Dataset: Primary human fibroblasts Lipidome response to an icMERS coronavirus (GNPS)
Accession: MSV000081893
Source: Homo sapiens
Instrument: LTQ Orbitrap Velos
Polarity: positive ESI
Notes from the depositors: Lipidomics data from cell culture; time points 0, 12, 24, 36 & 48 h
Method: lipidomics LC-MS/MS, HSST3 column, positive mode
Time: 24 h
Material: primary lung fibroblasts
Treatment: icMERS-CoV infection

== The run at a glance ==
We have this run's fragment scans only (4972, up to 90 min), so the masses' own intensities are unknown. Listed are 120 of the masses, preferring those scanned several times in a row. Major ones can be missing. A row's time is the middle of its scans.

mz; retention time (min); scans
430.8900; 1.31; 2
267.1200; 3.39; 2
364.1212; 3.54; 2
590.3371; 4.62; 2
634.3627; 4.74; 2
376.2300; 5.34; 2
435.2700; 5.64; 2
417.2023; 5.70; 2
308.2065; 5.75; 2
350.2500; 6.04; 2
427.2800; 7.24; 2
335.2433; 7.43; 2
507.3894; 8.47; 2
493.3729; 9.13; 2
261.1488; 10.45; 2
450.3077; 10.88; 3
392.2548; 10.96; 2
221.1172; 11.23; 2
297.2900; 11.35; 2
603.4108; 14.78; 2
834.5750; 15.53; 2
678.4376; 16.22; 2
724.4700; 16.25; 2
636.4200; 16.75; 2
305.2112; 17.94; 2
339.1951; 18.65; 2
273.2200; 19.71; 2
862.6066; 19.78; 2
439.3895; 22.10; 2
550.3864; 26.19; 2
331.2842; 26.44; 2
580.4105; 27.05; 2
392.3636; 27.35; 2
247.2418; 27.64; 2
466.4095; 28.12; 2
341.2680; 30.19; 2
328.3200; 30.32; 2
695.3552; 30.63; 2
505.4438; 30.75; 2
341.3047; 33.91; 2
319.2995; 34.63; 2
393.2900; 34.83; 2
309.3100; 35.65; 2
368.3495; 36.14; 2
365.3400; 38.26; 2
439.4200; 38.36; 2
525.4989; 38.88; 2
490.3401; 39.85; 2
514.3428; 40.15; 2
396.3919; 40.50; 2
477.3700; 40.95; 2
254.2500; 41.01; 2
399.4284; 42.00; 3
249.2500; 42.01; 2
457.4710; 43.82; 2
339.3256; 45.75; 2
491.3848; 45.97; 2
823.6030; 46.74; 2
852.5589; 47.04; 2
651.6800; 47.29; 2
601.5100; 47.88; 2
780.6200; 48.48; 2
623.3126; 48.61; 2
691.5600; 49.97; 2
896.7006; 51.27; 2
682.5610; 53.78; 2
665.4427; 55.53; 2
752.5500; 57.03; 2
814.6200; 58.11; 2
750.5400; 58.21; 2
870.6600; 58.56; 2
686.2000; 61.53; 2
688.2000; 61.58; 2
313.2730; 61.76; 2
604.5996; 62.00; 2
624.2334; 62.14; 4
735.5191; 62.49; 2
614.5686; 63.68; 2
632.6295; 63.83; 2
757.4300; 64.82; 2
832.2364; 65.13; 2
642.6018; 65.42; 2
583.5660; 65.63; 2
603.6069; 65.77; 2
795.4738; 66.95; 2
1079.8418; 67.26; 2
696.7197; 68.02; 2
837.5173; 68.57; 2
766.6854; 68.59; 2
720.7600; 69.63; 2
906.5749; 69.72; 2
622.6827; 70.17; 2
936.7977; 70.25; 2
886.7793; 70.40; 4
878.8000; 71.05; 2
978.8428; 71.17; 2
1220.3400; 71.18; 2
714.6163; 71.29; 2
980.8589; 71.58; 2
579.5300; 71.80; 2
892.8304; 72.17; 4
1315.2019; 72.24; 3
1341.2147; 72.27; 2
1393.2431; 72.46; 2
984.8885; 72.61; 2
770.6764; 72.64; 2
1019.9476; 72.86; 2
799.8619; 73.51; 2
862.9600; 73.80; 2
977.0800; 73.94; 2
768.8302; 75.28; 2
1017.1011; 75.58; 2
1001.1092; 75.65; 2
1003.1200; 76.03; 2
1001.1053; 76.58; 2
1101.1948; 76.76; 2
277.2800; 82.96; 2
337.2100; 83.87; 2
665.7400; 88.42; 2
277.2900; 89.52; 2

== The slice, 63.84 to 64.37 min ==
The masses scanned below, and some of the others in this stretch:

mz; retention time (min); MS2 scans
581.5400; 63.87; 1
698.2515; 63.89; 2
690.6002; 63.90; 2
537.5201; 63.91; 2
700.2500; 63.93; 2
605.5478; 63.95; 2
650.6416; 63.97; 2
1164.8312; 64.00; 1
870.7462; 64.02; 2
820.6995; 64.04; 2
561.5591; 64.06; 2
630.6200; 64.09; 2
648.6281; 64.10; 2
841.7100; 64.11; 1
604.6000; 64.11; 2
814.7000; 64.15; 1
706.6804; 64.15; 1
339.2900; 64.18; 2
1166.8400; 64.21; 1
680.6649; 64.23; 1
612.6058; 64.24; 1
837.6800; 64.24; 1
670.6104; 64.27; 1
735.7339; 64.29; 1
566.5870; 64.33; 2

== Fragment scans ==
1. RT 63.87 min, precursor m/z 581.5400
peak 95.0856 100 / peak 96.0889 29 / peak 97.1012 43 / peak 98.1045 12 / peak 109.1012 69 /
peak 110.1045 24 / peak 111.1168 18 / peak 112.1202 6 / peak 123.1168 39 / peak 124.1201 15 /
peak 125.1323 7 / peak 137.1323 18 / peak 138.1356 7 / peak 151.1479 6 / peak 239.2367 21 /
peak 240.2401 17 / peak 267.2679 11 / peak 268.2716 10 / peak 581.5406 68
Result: Best ion formula, uncertain: C37H71O4+. What was isolated is the M+2 isotope of that ion. Estimated probability 0.52.

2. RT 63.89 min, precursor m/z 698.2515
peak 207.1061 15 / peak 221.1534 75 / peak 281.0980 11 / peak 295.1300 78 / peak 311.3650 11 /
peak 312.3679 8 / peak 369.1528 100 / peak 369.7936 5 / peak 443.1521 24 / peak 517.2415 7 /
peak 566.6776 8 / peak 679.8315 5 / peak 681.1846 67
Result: Likely siloxane background ion. This scan alone may not settle the call. Estimated probability 0.93.

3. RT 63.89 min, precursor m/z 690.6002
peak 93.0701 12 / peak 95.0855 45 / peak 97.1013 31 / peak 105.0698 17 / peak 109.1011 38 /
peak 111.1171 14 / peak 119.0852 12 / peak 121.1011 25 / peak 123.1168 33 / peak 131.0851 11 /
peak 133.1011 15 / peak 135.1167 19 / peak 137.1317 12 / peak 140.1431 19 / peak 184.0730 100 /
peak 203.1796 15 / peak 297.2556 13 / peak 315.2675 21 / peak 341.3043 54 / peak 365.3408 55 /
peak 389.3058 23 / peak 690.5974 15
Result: By mass alone: 140.1431 C9H18N+, 111.1171 C8H15+, 97.1013 C7H13+, 93.0701 C7H9+. No confident formula. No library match.

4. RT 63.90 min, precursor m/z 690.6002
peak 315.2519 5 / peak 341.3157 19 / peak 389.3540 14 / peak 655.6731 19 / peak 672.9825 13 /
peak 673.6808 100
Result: Ion formula C43H80NO5+; adduct and structure open. This scan alone may not settle the call. Much of the strong signal is not assigned to this ion.

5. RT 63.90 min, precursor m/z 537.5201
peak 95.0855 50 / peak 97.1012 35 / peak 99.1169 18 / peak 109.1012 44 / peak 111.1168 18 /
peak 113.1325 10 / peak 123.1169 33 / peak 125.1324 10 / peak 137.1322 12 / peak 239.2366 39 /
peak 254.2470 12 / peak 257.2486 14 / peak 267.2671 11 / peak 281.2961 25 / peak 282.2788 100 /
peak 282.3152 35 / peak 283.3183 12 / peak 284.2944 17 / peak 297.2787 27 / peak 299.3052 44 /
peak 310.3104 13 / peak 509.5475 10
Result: By mass alone: 125.1324 C9H17+, 123.1169 C9H15+, 113.1325 C8H17+, 111.1168 C8H15+, 99.1169 C7H15+, 97.1012 C7H13+. No confident formula. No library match.

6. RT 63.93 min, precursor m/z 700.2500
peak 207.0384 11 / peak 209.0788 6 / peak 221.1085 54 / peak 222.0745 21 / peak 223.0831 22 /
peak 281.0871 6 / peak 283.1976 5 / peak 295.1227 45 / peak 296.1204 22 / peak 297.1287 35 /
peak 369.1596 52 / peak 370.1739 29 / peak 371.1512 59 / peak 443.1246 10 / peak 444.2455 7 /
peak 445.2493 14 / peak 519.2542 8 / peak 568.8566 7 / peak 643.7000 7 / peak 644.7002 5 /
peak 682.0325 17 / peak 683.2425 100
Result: Likely siloxane background ion. This scan alone may not settle the call. Estimated probability 0.93.

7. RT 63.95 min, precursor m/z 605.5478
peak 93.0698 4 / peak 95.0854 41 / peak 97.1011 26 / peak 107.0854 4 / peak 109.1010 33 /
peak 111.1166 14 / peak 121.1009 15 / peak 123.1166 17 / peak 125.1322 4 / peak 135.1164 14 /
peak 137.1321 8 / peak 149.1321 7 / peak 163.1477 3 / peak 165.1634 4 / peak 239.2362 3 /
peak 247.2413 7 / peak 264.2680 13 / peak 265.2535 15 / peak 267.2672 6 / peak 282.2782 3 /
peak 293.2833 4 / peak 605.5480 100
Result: C39H73O4+; most likely C39H74O5 as [M+H-H2O]+. No structure assigned. Estimated probability 0.94.
Peak formulas, by exact mass: m/z 605.5480 C39H73O4+ precursor; m/z 293.2833 C20H37O+; m/z 267.2672 C18H35O+; m/z 265.2535 C18H33O+; m/z 247.2413 C18H31+; m/z 239.2362 C16H31O+; m/z 165.1634 C12H21+; m/z 163.1477 C12H19+; m/z 149.1321 C11H17+; m/z 137.1321 C10H17+; m/z 135.1164 C10H15+; m/z 125.1322 C9H17+; m/z 123.1166 C9H15+; m/z 121.1009 C9H13+; m/z 111.1166 C8H15+; m/z 109.1010 C8H13+; m/z 107.0854 C8H11+; m/z 97.1011 C7H13+; m/z 95.0854 C7H11+; m/z 93.0698 C7H9+

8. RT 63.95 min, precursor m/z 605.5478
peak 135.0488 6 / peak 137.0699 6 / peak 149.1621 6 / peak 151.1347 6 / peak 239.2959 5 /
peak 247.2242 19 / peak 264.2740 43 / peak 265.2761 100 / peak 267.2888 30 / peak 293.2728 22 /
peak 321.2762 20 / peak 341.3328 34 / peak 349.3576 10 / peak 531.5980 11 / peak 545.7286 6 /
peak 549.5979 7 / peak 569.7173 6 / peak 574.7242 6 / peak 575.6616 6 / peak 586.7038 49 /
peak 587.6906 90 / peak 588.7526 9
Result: Ion formula C39H73O4+; adduct and structure open. This scan alone may not settle the call.

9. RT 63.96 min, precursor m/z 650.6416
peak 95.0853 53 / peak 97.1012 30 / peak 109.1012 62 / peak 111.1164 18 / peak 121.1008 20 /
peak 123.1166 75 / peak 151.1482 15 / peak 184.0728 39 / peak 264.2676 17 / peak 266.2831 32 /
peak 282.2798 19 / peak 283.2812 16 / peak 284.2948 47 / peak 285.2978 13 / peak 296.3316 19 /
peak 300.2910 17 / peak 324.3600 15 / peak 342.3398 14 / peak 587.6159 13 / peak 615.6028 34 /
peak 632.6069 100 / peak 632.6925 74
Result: Neutral losses: H2O + NH3 to 615.6028. By mass alone: 151.1482 C11H19+, 111.1164 C8H15+, 97.1012 C7H13+. No confident formula. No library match.

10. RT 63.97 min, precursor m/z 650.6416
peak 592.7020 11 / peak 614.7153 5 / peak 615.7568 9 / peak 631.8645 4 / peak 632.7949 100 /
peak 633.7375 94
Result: Ion formula C42H84NO3+; adduct and structure open. This scan alone may not settle the call. Much of the strong signal is not assigned to this ion.

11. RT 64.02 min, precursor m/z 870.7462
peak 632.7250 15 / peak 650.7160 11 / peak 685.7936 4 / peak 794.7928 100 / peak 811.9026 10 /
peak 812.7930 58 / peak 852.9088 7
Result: Best ion formula, uncertain: C51H100NO9+. This scan alone may not settle the call. Much of the strong signal is not assigned to this ion.

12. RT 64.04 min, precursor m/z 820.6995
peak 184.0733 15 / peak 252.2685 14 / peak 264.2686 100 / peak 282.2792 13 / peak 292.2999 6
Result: A weak lead: HexCer 44:2;O2, C50H95NO8, [M+H-H2O]+. Estimated probability 0.57.
Peak formulas, by exact mass: m/z 292.2999 C20H38N+; m/z 282.2792 C18H36NO+; m/z 264.2686 C18H34N+; m/z 252.2685 C17H34N+

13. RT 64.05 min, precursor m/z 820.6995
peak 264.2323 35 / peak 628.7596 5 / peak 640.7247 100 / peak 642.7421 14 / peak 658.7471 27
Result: Ion formula C50H94NO7+; adduct and structure open. This scan alone may not settle the call. Much of the strong signal is not assigned to this ion.

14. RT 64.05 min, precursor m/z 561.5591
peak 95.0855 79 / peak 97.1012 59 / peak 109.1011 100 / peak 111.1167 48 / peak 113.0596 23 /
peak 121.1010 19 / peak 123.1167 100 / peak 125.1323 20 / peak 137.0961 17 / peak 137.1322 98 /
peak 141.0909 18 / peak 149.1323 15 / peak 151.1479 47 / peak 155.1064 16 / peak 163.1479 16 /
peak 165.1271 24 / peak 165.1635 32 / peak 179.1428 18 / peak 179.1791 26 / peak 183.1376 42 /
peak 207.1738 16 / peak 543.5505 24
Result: C38H73O2+; most likely C38H72O2 as [M+H]+. No structure assigned. Estimated probability 0.78.
Peak formulas, by exact mass: m/z 543.5505 C38H71O+ loss of H2O; m/z 207.1738 C14H23O+; m/z 183.1376 C11H19O2+; m/z 179.1791 C13H23+; m/z 179.1428 C12H19O+; m/z 165.1635 C12H21+; m/z 165.1271 C11H17O+; m/z 163.1479 C12H19+; m/z 155.1064 C9H15O2+; m/z 151.1479 C11H19+; m/z 149.1323 C11H17+; m/z 141.0909 C8H13O2+; m/z 137.1322 C10H17+; m/z 137.0961 C9H13O+; m/z 125.1323 C9H17+; m/z 123.1167 C9H15+; m/z 121.1010 C9H13+; m/z 113.0596 C6H9O2+; m/z 111.1167 C8H15+; m/z 109.1011 C8H13+; m/z 97.1012 C7H13+; m/z 95.0855 C7H11+

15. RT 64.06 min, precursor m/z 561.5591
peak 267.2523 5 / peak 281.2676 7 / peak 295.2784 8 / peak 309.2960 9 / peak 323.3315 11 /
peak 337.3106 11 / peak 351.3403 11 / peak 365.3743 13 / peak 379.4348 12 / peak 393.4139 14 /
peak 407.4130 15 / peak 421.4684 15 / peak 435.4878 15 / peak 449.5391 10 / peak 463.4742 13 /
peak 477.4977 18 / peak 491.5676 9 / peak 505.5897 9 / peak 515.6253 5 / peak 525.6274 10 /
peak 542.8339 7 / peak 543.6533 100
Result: Best ion formula, uncertain: C38H73O2+. This scan alone may not settle the call. Much of the strong signal is not assigned to this ion.

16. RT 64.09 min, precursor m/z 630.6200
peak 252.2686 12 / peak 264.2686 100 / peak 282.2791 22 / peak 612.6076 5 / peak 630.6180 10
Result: Ion formula C42H80NO2+; adduct and structure open. Estimated probability 1.00.
Peak formulas, by exact mass: m/z 630.6180 C42H80NO2+ precursor; m/z 612.6076 C42H78NO+ loss of H2O; m/z 282.2791 C18H36NO+; m/z 264.2686 C18H34N+; m/z 252.2686 C17H34N+

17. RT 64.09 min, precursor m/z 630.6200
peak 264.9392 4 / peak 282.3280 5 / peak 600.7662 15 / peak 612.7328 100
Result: Ion formula C42H80NO2+; adduct and structure open. This scan alone may not settle the call. Much of the strong signal is not assigned to this ion.

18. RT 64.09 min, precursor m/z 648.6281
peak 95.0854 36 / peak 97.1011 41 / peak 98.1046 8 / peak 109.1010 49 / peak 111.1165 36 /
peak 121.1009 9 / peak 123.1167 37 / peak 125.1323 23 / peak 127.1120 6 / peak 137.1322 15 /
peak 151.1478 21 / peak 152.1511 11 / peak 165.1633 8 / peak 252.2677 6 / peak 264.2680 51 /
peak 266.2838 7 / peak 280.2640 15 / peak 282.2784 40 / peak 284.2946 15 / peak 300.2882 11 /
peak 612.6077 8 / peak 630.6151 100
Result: Lipid: Cer 18:1;O2/24:1 (C42H81NO3, [M+H]+).
Peak formulas, by exact mass: m/z 630.6151 C42H80NO2+ loss of H2O; m/z 612.6077 C42H78NO+ loss of 2 H2O; m/z 300.2882 C18H38NO2+; m/z 284.2946 C18H38NO+; m/z 282.2784 C18H36NO+; m/z 280.2640 C18H34NO+; m/z 266.2838 C18H36N+; m/z 264.2680 C18H34N+; m/z 252.2677 C17H34N+; m/z 165.1633 C12H21+; m/z 151.1478 C11H19+; m/z 137.1322 C10H17+; m/z 127.1120 C8H15O+; m/z 125.1323 C9H17+; m/z 123.1167 C9H15+; m/z 121.1009 C9H13+; m/z 111.1165 C8H15+; m/z 109.1010 C8H13+; m/z 97.1011 C7H13+; m/z 95.0854 C7H11+

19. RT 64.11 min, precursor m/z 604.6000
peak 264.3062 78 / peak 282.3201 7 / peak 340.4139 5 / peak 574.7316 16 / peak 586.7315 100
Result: Ion formula C40H78NO2+; adduct and structure open. This scan alone may not settle the call. Much of the strong signal is not assigned to this ion.

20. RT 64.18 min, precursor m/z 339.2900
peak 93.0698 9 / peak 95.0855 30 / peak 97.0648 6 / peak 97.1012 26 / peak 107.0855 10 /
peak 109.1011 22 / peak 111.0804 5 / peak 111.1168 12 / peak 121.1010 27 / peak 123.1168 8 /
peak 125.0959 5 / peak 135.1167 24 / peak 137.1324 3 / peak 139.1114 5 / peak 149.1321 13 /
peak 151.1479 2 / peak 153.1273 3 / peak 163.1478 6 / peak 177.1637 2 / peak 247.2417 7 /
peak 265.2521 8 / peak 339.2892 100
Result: Ion formula C21H39O3+; adduct and structure open. Estimated probability 1.00.
Peak formulas, by exact mass: m/z 339.2892 C21H39O3+ precursor; m/z 265.2521 C18H33O+ loss of C3H6O2; m/z 247.2417 C18H31+ loss of C3H8O3; m/z 177.1637 C13H21+ loss of C8H18O3; m/z 163.1478 C12H19+ loss of C9H20O3; m/z 153.1273 C10H17O+ loss of C11H22O2; m/z 151.1479 C11H19+ loss of C10H20O3; m/z 149.1321 C11H17+ loss of C10H22O3; m/z 139.1114 C9H15O+; m/z 137.1324 C10H17+; m/z 135.1167 C10H15+; m/z 125.0959 C8H13O+; m/z 123.1168 C9H15+; m/z 121.1010 C9H13+; m/z 111.1168 C8H15+; m/z 111.0804 C7H11O+; m/z 109.1011 C8H13+; m/z 107.0855 C8H11+; m/z 97.1012 C7H13+; m/z 97.0648 C6H9O+; m/z 95.0855 C7H11+; m/z 93.0698 C7H9+

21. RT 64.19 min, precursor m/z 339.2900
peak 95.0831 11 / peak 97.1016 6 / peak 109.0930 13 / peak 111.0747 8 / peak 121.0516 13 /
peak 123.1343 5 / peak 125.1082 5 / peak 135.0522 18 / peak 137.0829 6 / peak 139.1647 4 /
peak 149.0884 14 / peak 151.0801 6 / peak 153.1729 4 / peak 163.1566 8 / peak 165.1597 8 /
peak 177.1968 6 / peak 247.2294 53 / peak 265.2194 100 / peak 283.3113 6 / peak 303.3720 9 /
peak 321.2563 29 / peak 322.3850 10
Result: Ion formula C21H39O3+; adduct and structure open. This scan alone may not settle the call. Much of the strong signal is not assigned to this ion.

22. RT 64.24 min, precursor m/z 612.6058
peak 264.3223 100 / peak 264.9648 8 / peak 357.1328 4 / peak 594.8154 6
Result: Best ion formula, uncertain: C42H78NO+. Another ion of the same compound would help confirm this. Much of the strong signal is not assigned to this ion.

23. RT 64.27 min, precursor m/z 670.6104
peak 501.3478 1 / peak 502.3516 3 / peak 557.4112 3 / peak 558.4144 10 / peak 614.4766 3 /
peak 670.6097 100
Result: Ion formula C42H81NNaO3+; adduct and structure open. Another ion of the same compound would help confirm this.

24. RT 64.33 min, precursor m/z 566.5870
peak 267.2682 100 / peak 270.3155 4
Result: Ion formula C37H76NO2+; adduct and structure open. Estimated probability 0.96.
Peak formulas, by exact mass: m/z 270.3155 C18H40N+; m/z 267.2682 C18H35O+

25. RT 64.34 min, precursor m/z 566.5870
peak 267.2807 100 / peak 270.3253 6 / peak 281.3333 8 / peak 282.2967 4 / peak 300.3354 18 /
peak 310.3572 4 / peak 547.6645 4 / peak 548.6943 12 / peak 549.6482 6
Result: Ion formula C37H76NO2+; adduct and structure open. This scan alone may not settle the call. Much of the strong signal is not assigned to this ion.

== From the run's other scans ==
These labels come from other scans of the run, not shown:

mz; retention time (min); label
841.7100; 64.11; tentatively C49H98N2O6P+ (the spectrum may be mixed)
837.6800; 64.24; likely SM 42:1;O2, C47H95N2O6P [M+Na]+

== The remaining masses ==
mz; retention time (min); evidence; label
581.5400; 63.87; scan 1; perhaps an isotope peak of C37H71O4+
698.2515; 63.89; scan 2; probably a siloxane background ion
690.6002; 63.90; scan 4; probably C43H80NO5+ (the spectrum may be mixed)
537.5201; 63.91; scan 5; unlabelled
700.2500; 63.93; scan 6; probably a siloxane background ion
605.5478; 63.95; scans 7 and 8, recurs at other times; probably C39H74O5 [M+H-H2O]+ (perhaps background, or a peak's tail)
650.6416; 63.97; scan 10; probably C42H84NO3+ (the spectrum may be mixed)
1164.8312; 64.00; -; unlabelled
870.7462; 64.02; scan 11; tentatively C51H100NO9+ (the spectrum may be mixed)
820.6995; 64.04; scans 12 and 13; tentatively HexCer 44:2;O2, C50H95NO8 [M+H-H2O]+
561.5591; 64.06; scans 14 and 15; probably C38H72O2 [M+H]+
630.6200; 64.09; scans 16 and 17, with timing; probably [M+H-H2O]+ of the molecule that gives 648.6281 (Cer 18:1;O2/24:1)
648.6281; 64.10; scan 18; Cer 18:1;O2/24:1, C42H81NO3 [M+H]+
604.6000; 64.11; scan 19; probably C40H78NO2+ (the spectrum may be mixed)
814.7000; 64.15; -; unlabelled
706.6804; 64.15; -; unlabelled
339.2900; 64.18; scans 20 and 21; C21H39O3+
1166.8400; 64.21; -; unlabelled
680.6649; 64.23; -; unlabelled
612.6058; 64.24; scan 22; tentatively C42H78NO+ (the spectrum may be mixed)
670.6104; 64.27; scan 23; probably C42H81NNaO3+
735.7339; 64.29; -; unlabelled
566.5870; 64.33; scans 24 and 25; C37H76NO2+

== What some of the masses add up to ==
- At 64.10 min, 2 masses probably come from one molecule, Cer 18:1;O2/24:1 (C42H81NO3): 648.6281 [M+H]+ and 630.6200 [M+H-H2O]+.